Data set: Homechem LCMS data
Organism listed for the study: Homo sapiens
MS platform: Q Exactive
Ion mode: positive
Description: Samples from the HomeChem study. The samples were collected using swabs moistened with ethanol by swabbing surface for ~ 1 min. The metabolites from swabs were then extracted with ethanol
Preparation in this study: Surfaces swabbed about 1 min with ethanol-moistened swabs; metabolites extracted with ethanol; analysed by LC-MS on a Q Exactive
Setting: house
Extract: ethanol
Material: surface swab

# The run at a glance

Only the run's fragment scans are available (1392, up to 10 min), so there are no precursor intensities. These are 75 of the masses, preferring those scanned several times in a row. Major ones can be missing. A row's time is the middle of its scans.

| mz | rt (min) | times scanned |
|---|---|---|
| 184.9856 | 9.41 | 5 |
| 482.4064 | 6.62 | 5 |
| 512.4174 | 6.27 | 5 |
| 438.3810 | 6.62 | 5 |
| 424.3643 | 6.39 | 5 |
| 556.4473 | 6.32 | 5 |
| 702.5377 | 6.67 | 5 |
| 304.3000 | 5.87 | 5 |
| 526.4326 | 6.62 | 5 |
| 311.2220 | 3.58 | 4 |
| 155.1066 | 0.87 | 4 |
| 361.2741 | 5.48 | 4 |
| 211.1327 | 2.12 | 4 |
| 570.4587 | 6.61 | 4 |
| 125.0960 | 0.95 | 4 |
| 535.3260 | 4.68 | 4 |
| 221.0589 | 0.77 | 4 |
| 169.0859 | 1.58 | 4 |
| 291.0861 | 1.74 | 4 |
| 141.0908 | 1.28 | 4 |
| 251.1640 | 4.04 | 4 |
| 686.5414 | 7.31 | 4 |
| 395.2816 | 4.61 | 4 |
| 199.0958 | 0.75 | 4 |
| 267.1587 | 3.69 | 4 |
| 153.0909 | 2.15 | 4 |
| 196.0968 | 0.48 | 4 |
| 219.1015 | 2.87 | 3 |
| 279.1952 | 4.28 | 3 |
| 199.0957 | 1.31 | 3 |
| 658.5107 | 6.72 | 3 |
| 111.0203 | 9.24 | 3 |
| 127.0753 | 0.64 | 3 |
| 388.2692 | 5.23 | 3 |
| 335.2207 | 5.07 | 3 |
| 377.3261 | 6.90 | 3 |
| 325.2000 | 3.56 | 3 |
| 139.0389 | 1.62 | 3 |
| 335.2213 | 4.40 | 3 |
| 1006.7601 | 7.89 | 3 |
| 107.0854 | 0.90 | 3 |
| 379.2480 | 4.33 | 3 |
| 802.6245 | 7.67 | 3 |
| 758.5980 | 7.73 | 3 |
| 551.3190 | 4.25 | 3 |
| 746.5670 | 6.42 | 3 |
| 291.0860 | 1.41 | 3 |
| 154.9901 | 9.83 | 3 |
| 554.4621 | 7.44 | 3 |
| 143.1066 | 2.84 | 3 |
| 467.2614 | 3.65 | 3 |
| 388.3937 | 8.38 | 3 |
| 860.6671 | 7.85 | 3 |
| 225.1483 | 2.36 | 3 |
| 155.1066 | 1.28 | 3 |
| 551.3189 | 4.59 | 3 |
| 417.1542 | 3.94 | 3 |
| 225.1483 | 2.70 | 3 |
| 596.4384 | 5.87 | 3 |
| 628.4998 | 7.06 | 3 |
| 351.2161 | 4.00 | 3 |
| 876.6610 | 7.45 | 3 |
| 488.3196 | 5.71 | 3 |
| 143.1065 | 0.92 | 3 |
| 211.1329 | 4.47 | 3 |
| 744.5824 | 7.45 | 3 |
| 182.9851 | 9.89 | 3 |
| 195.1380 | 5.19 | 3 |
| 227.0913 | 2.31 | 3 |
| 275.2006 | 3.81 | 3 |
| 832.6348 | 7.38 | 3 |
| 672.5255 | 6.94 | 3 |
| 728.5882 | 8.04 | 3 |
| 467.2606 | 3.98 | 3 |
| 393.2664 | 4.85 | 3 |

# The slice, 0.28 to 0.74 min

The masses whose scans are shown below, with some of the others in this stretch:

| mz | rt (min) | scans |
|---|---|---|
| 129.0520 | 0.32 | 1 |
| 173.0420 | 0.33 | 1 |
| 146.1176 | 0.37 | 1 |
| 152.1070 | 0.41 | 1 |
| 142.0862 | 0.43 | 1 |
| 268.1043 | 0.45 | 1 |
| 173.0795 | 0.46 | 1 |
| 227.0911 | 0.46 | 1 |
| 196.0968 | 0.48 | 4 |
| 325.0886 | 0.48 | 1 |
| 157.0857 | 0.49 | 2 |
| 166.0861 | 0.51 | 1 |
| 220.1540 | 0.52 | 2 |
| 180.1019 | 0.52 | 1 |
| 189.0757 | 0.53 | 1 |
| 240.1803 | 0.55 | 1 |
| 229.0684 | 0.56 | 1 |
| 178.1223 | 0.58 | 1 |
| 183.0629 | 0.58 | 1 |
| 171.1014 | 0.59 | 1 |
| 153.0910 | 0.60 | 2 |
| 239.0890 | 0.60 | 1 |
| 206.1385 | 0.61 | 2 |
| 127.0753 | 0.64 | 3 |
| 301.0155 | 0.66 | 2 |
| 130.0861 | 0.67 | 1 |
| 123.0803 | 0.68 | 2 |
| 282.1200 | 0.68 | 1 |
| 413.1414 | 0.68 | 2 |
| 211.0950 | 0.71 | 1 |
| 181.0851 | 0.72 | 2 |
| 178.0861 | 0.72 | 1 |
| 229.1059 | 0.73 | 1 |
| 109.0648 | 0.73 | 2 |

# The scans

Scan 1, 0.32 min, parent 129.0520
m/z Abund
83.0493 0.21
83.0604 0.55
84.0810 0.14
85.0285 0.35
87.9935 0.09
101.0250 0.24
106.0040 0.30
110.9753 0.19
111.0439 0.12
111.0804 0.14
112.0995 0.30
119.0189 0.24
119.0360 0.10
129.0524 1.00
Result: By mass alone: 85.0285 C4H5O2+, 83.0604 C4H7N2+.

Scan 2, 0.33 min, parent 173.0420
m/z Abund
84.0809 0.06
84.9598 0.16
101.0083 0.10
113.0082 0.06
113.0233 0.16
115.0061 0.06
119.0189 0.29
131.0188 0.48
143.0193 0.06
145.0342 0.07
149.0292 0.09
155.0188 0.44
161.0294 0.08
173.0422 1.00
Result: No confident match or formula.

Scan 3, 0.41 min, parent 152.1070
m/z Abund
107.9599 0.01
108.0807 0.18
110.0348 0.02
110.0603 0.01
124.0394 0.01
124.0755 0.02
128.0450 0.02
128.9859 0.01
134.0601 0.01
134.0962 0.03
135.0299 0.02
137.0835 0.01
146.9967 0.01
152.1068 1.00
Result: Ion C9H14NO+, likely [M+H]+ of C9H13NO; structure open. (p = 0.86).
Peaks: 108.0807 C7H10N+ (loss of C2H4O); 110.0603 C6H8NO+ (loss of C3H6); 124.0755 C7H10NO+ (loss of C2H4); 134.0962 C9H12N+ (loss of H2O); 152.1068 C9H14NO+ precursor

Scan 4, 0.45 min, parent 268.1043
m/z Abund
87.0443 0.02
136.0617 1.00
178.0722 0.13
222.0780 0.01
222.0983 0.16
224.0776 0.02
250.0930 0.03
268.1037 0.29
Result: [M+H]+ of C10H13N5O4; best candidate, uncertain: Adenosine, Nc1ncnc2c1ncn2C1OC(CO)C(O)C1O. (p = 0.68).
Chance of each structure for C10H13N5O4 [M+H]+: Adenosine, Nc1ncnc2c1ncn2C1OC(CO)C(O)C1O (0.68); none of these (0.32)
Peaks: 136.0617 C5H6N5+; 178.0722 C7H8N5O+ (loss of C3H6O3); 222.0983 C9H12N5O2+ (loss of CH2O2); 268.1037 C10H14N5O4+ precursor

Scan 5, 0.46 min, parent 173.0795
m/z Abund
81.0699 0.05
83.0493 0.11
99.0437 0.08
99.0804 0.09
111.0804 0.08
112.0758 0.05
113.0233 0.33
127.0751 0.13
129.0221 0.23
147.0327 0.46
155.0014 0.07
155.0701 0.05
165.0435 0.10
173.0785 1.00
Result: Precursor loses H2O to 155.0701, CH2O2 to 127.0751. By mass alone: 155.0701 C8H11O3+, 127.0751 C7H11O2+, 113.0233 C5H5O3+, 112.0758 C6H10NO+, 111.0804 C7H11O+, 99.0804 C6H11O+, 99.0437 C5H7O2+, 83.0493 C5H7O+, 81.0699 C6H9+.

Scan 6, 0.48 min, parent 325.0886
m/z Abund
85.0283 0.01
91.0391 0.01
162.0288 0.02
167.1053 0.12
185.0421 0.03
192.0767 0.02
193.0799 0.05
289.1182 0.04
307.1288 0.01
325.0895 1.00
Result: Best ion formula, uncertain: C13H18NaO8+.

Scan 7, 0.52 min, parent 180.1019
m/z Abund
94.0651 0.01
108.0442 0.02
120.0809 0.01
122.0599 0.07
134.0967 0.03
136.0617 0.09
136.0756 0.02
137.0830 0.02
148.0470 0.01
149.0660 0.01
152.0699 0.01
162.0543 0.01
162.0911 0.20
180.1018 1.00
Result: Ion C10H14NO2+, likely [M+H]+ of C10H13NO2; structure open. (p = 0.76).
Chance of each structure for C10H13NO2 [M+H]+: Maltoxazine, O=C1CCC2=C1N1CCCC1OC2 (0.06); CC(O)=C1CC(=O)C2=C1CCCN2 (0.04); none of these (0.90)
Peaks: 94.0651 C6H8N+ (loss of C4H6O2); 108.0442 C6H6NO+ (loss of C4H8O); 120.0809 C8H10N+ (loss of C2H4O2); 122.0599 C7H8NO+ (loss of C3H6O); 134.0967 C9H12N+ (loss of CH2O2); 136.0756 C8H10NO+ (loss of C2H4O); 137.0830 C8H11NO+•; 152.0699 C8H10NO2+ (loss of C2H4); 162.0911 C10H12NO+ (loss of H2O); 180.1018 C10H14NO2+ precursor

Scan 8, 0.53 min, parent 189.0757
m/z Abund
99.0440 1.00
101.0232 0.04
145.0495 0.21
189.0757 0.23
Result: Best ion formula, uncertain: C8H13O5+. (p = 0.76).
Peaks: 99.0440 C5H7O2+ (loss of C3H6O3); 145.0495 C6H9O4+ (loss of C2H4O); 189.0757 C8H13O5+ precursor

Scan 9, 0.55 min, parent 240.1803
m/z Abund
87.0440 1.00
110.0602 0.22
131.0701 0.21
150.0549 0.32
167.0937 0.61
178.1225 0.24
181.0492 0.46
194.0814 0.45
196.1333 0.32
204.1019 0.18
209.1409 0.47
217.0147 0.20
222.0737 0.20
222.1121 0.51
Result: Ion formula C10H26NO5+; adduct and structure open. A better scan would help confirm this.

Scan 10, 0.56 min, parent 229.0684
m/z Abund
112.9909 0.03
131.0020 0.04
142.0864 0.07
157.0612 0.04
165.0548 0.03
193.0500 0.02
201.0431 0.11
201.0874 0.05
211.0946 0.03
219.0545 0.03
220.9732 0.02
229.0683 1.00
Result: Best ion formula, uncertain: C8H14NaO6+. Another ion of the same compound would help confirm this.

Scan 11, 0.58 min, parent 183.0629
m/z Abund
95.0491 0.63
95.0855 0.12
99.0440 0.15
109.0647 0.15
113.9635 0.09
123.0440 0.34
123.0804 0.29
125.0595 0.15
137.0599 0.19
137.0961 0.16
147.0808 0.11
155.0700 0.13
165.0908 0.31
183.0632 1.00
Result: By mass alone: 99.0440 C5H7O2+.

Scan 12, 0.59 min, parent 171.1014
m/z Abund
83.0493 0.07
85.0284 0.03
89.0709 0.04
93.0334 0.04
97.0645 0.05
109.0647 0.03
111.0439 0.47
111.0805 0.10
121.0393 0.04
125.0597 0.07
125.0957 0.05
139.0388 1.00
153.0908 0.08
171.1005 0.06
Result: Ion C9H15O3+, likely [M+H]+ of C9H14O3; structure open. Much of the strong signal is not assigned to this ion.

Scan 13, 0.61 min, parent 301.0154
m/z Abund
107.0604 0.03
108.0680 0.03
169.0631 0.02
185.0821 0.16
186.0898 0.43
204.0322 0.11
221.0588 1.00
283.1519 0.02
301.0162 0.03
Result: Precursor loses SO3 to 221.0588. Tentative formulas, best first: C10H10ClN4O3S+, score 0.47.

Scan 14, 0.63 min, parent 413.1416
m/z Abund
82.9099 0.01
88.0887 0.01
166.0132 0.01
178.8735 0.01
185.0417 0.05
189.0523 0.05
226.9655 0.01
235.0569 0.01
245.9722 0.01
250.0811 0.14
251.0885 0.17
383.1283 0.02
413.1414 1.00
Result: Tentatively COc1cc(CC(O)CO)cc(OC)c1OC1OC(CO)C(O)C(O)C1O or a related isomer (C17H26O10, [M+Na]+). (p = 0.61).
Peaks: 185.0417 C6H10NaO5+; 189.0523 C9H10NaO3+; 235.0569 C10H12NaO5+; 250.0811 C11H15NaO5+•; 251.0885 C11H16NaO5+; 413.1414 C17H26NaO10+ precursor

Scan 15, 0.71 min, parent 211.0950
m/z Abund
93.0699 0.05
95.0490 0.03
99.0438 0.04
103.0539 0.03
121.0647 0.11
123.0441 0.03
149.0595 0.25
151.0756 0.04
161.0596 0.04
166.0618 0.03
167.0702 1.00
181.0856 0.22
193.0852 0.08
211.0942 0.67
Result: Precursor loses CH2O to 181.0856. By mass alone: 121.0647 C8H9O+, 93.0699 C7H9+.

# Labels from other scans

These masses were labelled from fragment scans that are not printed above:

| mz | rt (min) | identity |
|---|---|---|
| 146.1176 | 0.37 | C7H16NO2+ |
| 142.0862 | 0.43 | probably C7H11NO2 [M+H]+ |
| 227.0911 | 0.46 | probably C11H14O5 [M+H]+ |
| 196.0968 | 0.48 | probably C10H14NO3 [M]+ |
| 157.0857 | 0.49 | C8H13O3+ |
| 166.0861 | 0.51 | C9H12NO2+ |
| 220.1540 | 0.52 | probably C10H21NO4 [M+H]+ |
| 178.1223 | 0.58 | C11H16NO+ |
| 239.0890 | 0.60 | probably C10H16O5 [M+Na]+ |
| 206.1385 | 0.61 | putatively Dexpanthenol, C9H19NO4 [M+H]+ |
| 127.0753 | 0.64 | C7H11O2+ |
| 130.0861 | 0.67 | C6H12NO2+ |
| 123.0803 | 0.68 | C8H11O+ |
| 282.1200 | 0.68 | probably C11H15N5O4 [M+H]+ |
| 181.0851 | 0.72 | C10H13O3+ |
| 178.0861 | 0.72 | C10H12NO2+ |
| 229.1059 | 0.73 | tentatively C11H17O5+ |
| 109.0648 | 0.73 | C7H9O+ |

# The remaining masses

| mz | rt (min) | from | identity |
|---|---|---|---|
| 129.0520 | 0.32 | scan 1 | not assigned |
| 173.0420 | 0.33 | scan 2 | not assigned |
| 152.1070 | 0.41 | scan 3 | probably C9H13NO [M+H]+ |
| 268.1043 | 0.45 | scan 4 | tentatively Adenosine, C10H13N5O4 [M+H]+ |
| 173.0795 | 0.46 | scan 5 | not assigned |
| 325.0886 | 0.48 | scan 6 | tentatively C13H18NaO8+ |
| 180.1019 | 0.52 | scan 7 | probably C10H13NO2 [M+H]+ |
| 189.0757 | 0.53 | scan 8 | tentatively C8H13O5+ |
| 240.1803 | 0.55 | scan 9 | probably C10H26NO5+ |
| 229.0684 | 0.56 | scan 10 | tentatively C8H14NaO6+ |
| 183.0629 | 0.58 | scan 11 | not assigned |
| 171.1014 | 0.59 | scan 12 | probably C9H14O3 [M+H]+ (the spectrum may be mixed) |
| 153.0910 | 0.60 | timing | probably [M+H-H2O]+ of the molecule that gives 171.1014 (C9H14O3) |
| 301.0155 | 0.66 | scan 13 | not assigned |
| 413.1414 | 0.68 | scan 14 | tentatively COc1cc(CC(O)CO)cc(OC)c1OC1OC(CO)C(O)C(O)C1O or an isomer, C17H26O10 [M+Na]+ |
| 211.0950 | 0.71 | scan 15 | not assigned |

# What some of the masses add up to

- At 0.59 min, 2 masses probably come from one molecule, C9H14O3: 171.1014 [M+H]+ and 153.0910 [M+H-H2O]+.